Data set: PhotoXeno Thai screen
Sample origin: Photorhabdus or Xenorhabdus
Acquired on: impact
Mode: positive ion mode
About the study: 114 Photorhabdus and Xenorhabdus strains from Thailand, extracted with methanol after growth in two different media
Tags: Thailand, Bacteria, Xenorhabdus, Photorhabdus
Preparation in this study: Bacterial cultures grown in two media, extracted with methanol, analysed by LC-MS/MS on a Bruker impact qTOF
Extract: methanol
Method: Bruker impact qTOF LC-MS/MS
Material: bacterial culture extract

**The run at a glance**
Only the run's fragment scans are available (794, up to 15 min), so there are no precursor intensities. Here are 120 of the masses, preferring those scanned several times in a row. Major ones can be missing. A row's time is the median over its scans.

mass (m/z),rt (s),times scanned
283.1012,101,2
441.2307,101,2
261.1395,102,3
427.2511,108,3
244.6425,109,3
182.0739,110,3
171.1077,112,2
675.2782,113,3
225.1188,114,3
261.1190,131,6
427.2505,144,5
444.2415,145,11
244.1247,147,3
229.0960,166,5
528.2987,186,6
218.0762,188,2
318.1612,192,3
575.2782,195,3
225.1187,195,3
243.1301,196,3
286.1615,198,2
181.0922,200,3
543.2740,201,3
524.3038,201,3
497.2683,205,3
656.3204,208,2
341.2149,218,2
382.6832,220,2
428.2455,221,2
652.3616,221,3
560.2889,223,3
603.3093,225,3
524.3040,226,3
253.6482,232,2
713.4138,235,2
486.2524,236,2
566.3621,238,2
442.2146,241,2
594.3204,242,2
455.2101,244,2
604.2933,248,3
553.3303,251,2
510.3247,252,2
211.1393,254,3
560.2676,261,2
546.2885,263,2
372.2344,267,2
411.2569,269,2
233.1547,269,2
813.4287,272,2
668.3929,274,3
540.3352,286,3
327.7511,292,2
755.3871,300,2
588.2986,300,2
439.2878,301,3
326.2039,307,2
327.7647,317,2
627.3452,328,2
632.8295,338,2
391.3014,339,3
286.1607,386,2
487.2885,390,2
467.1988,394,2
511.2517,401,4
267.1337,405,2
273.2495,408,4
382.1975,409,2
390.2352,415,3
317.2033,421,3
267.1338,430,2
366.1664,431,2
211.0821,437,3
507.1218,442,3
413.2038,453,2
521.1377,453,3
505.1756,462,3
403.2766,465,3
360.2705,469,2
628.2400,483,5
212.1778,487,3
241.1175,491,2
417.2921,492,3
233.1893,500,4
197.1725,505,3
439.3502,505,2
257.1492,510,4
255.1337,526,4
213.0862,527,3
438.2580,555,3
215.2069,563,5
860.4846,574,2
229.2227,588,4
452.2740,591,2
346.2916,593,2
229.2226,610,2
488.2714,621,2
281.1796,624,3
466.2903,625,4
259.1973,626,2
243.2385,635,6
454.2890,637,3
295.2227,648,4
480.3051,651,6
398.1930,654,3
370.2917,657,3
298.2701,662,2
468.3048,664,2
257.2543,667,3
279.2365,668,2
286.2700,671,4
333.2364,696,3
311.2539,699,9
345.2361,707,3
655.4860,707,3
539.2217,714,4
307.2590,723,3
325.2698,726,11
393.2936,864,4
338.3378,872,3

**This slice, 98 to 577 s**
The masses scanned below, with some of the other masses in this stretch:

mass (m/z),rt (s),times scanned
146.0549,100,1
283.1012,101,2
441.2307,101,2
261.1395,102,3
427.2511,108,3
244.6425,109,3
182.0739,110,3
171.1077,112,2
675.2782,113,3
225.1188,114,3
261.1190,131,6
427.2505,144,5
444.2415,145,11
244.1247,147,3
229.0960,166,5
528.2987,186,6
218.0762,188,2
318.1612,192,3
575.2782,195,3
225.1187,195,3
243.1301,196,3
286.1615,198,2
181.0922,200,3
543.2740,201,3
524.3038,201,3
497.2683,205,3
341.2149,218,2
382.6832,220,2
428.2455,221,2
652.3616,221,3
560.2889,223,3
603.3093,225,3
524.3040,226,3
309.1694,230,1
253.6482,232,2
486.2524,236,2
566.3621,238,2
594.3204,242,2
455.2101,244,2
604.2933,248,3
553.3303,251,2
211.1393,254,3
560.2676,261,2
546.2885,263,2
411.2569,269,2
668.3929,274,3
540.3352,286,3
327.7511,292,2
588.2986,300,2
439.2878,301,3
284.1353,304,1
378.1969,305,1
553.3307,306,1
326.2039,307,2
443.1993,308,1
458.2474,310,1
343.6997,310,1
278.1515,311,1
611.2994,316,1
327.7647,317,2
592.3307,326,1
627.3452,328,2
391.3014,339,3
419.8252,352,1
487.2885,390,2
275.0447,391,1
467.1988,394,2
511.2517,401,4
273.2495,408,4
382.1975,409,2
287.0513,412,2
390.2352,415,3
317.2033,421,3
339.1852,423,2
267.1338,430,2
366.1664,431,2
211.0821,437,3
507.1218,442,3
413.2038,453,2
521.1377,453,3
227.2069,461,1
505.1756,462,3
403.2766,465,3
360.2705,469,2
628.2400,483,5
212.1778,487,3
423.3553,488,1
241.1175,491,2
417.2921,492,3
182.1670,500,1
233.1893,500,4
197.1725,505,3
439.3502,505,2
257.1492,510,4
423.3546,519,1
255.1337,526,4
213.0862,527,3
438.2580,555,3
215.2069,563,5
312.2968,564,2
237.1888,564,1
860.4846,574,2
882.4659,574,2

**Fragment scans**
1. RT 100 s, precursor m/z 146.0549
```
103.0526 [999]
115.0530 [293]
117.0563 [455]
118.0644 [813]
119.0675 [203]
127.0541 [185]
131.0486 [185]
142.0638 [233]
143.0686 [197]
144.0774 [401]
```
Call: Unassigned.

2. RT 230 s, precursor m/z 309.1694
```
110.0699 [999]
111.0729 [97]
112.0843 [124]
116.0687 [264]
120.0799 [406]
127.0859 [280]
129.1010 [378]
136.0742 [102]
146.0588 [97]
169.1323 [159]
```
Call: By mass alone: 116.0687 C5H10NO2+. Tentative formulas, best first: C18H21N4O+ 0.35.

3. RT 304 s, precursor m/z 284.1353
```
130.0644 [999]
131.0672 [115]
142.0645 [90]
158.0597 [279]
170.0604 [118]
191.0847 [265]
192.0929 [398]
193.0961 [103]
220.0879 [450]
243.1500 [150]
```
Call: Probably not a sample metabolite as such: calcium adduct ion, CaC10H25N2O3Na+.

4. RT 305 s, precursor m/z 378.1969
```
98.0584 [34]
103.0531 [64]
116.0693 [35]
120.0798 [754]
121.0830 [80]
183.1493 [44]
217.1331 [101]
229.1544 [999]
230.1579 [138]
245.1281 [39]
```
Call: Tentative composition C19H28N3O5+.

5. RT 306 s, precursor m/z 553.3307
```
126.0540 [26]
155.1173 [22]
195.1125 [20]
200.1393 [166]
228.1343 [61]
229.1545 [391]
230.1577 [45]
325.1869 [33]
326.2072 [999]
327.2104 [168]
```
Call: [M+H]+ of C26H44N6O7; a weak lead is CCC(C)C(NC(=O)C(N)CC(N)=O)C(=O)N1CCCC1C(=O)N1CCCC1C(=O)NC(CC(C)C)C(=O)O or something close to it.

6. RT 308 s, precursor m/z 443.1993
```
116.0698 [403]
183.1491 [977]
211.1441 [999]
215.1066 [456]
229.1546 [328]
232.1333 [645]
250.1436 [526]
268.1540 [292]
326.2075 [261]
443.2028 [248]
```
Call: [M+H]+ of C20H30N2O9, probably Amicoumacin B, CC(C)CC(NC(=O)C(O)C(O)C(N)CC(=O)O)C(O)Cc1cccc(O)c1C(=O)O. Likely class: Carboxylic acids and derivatives.
Chance of each structure for C20H30N2O9 [M+H]+: Amicoumacin B, CC(C)CC(NC(=O)C(O)C(O)C(N)CC(=O)O)C(O)Cc1cccc(O)c1C(=O)O 75%; not listed 25%

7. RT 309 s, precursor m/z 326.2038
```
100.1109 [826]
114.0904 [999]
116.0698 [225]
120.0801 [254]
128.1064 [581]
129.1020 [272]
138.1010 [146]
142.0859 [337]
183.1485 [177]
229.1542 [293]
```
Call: Tentative composition C16H28N3O4+. This scan alone may not settle the call.

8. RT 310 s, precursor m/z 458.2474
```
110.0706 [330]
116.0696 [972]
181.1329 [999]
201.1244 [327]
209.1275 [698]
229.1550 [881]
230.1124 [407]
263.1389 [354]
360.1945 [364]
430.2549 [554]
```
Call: Neutral losses: CO to 430.2549. Tentative composition C22H32N7O4+. This scan alone may not settle the call.

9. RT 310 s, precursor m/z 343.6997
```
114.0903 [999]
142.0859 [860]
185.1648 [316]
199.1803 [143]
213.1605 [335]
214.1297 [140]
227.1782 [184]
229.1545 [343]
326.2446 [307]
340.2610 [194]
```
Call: No annotation.

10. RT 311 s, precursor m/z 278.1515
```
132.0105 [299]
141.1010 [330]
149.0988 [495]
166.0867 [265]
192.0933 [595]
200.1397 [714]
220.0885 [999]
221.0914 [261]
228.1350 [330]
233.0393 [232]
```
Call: Tentative formulas, best first: C11H24N3O3S+ 0.14.

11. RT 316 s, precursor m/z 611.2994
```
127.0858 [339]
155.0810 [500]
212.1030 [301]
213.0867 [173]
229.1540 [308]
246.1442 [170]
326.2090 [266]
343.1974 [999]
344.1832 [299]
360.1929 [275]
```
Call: Unknown.

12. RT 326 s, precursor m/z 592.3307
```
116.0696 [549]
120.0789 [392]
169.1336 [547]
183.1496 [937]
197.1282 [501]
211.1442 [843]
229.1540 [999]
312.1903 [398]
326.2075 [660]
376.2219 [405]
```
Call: Tentative composition C27H47N5NaO8+. This ion alone may not settle the call.

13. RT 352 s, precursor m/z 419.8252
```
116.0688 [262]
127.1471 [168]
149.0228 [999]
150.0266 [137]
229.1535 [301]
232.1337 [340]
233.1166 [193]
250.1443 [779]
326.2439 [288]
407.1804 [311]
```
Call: By mass alone: 127.1471 C9H19+, 116.0688 C5H10NO2+.

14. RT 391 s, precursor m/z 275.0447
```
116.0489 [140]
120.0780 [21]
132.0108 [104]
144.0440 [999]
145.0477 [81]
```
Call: C13H11N2O3S+; most likely C13H10N2O3S as [M+H]+. No structure assigned.
Chance of each structure for C13H10N2O3S [M+H]+: Indolokine A4, O=C(C1=NC(C(=O)O)CS1)c1c[nH]c2ccccc12 49%; not listed 51%

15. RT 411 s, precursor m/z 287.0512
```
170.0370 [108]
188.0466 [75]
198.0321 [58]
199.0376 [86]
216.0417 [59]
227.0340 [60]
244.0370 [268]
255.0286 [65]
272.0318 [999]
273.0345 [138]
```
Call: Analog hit: 3-Hydroxy-4-methoxyxanthone | COc1c(O)ccc2c(=O)c3ccccc3oc12 | [M+H]+ | delta +43.9898 | +CO2. Likely C15H10O6, observed as [M+H]+. The formula is firmer than the structure.

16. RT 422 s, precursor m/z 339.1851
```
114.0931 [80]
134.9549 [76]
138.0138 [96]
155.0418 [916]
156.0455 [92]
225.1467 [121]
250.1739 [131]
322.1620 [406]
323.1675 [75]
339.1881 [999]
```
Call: C15H28N2NaO5+; most likely C15H28N2O5 as [M+Na]+. No structure assigned.
Chance of each structure for C15H28N2O5 [M+Na]+: 3-hydroxyundecanoyl asparagine, CCCCCCCCC(O)CC(=O)NC(CC(N)=O)C(=O)O (in silico) 19%; not listed 81%

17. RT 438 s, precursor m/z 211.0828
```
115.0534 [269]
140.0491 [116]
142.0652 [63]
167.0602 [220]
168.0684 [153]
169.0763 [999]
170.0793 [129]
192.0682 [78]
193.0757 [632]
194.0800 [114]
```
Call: 1-acetyl beta carboline, CC(=O)c1nccc2c1[nH]c1ccccc12; C13H10N2O, [M+H]+. No standard was run. Likely class: Harmala alkaloids.
Chance of each structure for C13H10N2O [M+H]+: 1-acetyl beta carboline, CC(=O)c1nccc2c1[nH]c1ccccc12 93%; not listed 7%

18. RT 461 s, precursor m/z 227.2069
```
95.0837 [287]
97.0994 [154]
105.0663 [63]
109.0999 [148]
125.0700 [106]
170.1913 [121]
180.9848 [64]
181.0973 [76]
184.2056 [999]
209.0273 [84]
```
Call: No annotation.

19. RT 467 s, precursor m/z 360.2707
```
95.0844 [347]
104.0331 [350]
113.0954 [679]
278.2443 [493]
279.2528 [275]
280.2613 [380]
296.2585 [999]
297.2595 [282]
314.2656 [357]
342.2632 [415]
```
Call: C19H38NO5+; most likely C19H37NO5 as [M+H]+. No structure assigned.
Chance of each structure for C19H37NO5 [M+H]+: 2-amino-3-hydroxy-2-(hydroxymethyl)-12-oxooctadecanoic acid, CCCCCCC(=O)CCCCCCCCC(O)C(N)(CO)C(=O)O 24%; not listed 76%

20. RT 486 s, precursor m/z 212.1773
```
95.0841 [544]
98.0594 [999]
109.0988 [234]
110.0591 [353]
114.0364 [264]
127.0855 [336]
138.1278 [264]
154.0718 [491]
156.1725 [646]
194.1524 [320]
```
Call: By mass alone: 138.1278 C9H16N+.

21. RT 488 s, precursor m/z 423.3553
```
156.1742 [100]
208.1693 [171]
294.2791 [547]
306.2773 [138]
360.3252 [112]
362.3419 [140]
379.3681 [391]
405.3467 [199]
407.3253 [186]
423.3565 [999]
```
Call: Formula only (level 4): C25H46N2O3, [M+H]+.

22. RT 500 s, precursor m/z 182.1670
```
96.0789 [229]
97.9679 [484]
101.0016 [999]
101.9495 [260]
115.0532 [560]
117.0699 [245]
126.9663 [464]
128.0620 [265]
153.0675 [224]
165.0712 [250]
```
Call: No annotation.

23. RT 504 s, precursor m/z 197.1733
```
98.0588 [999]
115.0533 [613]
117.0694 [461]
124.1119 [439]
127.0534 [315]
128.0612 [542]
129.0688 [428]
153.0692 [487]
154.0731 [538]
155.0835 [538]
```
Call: Unassigned.

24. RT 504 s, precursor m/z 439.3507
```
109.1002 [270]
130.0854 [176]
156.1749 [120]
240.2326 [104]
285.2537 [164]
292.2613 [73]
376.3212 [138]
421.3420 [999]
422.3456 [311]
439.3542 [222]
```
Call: Neutral losses: H2O to 421.3420. C25H47N2O4+; most likely C25H46N2O4 as [M+H]+. No structure assigned.

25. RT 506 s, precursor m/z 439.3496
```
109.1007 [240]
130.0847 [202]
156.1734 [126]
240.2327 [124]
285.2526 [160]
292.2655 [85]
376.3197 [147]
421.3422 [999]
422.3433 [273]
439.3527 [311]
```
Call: C25H47N2O4+; most likely C25H46N2O4 as [M+H]+. No structure assigned.

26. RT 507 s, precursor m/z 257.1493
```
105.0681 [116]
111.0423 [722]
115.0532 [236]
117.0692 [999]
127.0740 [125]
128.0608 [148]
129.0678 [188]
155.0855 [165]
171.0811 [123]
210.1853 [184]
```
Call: Tentative formulas, best first: C12H21N2O4+ 0.23.

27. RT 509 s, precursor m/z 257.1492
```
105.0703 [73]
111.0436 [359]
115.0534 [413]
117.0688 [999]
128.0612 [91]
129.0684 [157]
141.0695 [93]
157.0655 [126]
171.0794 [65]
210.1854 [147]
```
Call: Tentative formulas, best first: C17H21O2+ 0.22; C12H21N2O4+ 0.12.

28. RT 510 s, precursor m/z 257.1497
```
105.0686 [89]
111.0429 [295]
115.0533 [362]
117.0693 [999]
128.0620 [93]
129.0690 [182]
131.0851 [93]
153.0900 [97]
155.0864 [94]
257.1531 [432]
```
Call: Tentative formulas, best first: C17H21O2+ 0.26.

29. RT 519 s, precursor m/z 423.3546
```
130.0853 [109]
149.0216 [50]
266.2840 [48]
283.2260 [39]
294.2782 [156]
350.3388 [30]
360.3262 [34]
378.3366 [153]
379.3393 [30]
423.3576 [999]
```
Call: Neutral losses: CH3NO to 378.3366. Tentative composition C25H47N2O3+.

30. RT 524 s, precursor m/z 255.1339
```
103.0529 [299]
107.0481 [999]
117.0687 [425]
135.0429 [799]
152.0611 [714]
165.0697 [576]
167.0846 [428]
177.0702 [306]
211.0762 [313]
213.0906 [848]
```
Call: Tentative formulas, best first: C17H19O2+ 0.50.

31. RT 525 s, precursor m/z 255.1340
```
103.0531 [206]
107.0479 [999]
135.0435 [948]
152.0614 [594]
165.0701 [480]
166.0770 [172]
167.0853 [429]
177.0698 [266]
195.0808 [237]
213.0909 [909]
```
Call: Tentative formulas, best first: C17H19O2+ 0.51.

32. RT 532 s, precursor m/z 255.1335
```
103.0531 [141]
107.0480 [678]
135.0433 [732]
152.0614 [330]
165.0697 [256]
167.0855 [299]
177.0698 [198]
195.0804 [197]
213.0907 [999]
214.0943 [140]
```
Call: Tentative formulas, best first: C17H19O2+ 0.44.

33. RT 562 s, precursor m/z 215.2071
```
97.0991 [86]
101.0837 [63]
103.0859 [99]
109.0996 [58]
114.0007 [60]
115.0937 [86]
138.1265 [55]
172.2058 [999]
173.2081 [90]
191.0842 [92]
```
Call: Not annotated.

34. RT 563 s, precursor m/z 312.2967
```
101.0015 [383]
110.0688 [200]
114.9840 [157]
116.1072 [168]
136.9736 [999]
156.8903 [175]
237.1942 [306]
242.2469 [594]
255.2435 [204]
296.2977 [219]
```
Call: Unassigned.

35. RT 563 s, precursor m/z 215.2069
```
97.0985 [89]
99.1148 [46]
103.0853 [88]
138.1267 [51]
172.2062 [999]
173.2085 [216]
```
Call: Not annotated.

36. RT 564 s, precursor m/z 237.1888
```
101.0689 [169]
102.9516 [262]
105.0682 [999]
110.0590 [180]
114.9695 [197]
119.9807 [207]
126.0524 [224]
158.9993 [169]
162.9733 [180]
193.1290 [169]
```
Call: Unassigned.

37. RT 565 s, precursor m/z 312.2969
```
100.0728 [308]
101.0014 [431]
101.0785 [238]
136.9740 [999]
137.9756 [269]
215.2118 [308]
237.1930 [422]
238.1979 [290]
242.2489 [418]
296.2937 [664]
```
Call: No confident match or formula.

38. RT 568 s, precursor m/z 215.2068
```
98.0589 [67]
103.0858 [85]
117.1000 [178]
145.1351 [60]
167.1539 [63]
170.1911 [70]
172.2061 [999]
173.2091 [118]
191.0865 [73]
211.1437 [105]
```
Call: Unassigned.

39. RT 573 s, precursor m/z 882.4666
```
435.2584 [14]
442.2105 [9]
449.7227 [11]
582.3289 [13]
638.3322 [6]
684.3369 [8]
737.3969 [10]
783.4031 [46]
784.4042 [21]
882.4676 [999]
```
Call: [M+Na]+ of C46H65N7O9; a weak lead is xentrivalpeptide A, CC(C)C(NC(=O)Cc1ccccc1)C(=O)NC1C(=O)NC(Cc2ccccc2)C(=O)N2CCCC2C(=O)NC(C(C)C)C(=O)NC(C(C)C)C(=O)NC(C(C)C)C(=O)OC1C or something close to it. This ion alone may not settle the call.

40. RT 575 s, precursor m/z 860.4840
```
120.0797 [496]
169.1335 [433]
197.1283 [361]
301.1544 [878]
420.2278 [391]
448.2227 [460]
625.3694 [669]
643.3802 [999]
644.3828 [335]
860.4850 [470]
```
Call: Appears at about the same time as scan 39, and the two masses fit one molecule, C46H65N7O9, as [M+Na]+ there and [M+H]+ here. C46H65N7O9, seen as [M+H]+. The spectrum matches xentrivalpeptide A, C(=O)(Cc1ccccc1)NC(C(=O)NC1C(=O)NC(Cc2ccccc2)C(=O)N2CCCC2C(=O)NC(C(C)C)C(=O)NC(C(C)C)C(=O)NC(C(C)C)C(=O)OC1C)C(C)C (MSI level 2).

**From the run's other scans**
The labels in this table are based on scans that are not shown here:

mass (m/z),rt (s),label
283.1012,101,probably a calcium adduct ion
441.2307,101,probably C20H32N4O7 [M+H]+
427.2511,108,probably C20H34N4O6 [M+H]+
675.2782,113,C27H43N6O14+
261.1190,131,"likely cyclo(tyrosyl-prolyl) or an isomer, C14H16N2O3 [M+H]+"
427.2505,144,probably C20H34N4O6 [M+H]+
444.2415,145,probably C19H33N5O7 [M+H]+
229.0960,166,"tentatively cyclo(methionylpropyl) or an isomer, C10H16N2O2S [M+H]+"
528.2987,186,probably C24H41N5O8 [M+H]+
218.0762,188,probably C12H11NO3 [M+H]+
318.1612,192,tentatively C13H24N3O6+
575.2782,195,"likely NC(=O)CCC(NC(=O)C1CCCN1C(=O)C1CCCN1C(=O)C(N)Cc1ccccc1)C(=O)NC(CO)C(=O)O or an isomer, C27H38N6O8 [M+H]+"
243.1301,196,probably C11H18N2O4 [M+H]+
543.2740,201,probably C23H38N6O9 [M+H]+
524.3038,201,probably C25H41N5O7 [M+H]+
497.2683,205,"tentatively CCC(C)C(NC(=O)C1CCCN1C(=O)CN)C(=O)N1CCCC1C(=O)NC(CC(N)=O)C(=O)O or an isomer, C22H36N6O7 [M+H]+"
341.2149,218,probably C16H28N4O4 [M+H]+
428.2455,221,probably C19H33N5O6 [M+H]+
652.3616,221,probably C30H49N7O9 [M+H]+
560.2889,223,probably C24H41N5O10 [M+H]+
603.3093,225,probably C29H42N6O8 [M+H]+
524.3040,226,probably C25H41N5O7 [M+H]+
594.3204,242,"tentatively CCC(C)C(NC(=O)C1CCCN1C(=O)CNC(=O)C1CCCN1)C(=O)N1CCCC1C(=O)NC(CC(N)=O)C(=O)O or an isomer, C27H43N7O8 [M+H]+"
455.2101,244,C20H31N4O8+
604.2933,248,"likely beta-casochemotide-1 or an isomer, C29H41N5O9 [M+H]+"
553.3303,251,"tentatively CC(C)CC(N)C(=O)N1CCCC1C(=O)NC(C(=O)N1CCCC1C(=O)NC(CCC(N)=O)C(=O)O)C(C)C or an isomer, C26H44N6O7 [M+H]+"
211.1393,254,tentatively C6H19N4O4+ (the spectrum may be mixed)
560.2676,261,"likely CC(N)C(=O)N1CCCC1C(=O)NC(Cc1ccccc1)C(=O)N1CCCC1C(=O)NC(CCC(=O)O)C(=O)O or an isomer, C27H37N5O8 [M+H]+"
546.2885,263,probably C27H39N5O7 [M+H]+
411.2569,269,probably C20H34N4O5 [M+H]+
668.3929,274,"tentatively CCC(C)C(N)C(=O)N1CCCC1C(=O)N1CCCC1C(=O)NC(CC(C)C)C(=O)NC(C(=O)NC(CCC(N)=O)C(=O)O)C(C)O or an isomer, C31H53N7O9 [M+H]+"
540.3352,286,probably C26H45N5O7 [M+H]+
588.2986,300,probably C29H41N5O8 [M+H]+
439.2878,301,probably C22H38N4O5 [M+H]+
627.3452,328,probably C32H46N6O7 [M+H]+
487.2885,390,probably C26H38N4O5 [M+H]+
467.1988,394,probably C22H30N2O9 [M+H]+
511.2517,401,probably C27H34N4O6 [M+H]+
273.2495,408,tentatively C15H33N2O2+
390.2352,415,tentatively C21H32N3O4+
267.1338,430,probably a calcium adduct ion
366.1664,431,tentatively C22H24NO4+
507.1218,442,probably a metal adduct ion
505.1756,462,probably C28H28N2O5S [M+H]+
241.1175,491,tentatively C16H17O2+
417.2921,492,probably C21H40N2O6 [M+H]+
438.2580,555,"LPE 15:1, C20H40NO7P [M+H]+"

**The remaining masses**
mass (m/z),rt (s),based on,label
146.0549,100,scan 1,not assigned
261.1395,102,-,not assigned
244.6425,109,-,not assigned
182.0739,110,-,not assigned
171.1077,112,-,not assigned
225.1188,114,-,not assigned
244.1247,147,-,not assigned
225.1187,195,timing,probably [M+H-H2O]+ of the molecule that gives 243.1301 (C11H18N2O4)
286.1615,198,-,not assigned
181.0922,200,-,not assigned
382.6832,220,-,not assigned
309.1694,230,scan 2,not assigned
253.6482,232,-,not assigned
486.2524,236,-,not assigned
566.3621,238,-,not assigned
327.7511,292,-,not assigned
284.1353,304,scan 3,probably a calcium adduct ion
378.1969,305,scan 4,tentatively C19H28N3O5+
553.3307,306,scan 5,"tentatively CCC(C)C(NC(=O)C(N)CC(N)=O)C(=O)N1CCCC1C(=O)N1CCCC1C(=O)NC(CC(C)C)C(=O)O or an isomer, C26H44N6O7 [M+H]+"
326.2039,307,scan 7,tentatively C16H28N3O4+
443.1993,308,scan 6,"likely Amicoumacin B, C20H30N2O9 [M+H]+"
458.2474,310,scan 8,tentatively C22H32N7O4+
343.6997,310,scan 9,not assigned
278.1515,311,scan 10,not assigned
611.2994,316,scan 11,not assigned
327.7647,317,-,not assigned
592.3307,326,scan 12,tentatively C27H47N5NaO8+
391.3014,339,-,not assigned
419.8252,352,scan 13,not assigned
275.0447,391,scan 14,probably C13H10N2O3S [M+H]+
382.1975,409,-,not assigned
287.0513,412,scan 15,probably C15H10O6 [M+H]+
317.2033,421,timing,probably [M+H]+ of the molecule that gives 339.1852 (C15H28N2O5)
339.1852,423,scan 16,probably C15H28N2O5 [M+Na]+
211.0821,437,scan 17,"1-acetyl beta carboline, C13H10N2O [M+H]+"
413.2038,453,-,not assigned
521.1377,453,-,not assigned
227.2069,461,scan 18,not assigned
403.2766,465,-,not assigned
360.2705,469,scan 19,probably C19H37NO5 [M+H]+
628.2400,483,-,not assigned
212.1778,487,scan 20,not assigned
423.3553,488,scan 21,probably C25H46N2O3 [M+H]+
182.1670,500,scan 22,not assigned
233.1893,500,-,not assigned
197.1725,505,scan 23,not assigned
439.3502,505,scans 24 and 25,probably C25H46N2O4 [M+H]+
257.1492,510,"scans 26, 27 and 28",not assigned
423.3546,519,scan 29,tentatively C25H47N2O3+
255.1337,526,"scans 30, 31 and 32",not assigned
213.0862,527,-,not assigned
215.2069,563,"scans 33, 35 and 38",not assigned
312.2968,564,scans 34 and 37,not assigned
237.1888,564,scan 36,not assigned
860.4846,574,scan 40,"putatively xentrivalpeptide A, C46H65N7O9 [M+H]+"
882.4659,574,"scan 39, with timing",probably [M+Na]+ of the molecule that gives 860.4846 (putatively xentrivalpeptide A)

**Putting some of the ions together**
- At 196 s, 2 masses probably come from one molecule, C11H18N2O4: 243.1301 [M+H]+ and 225.1187 [M+H-H2O]+.
- At 423 s, 2 masses probably come from one molecule, C15H28N2O5: 339.1852 [M+Na]+ and 317.2033 [M+H]+.
- At 574 s, 2 masses probably come from one molecule, putatively xentrivalpeptide A (C46H65N7O9): 860.4846 [M+H]+ and 882.4659 [M+Na]+.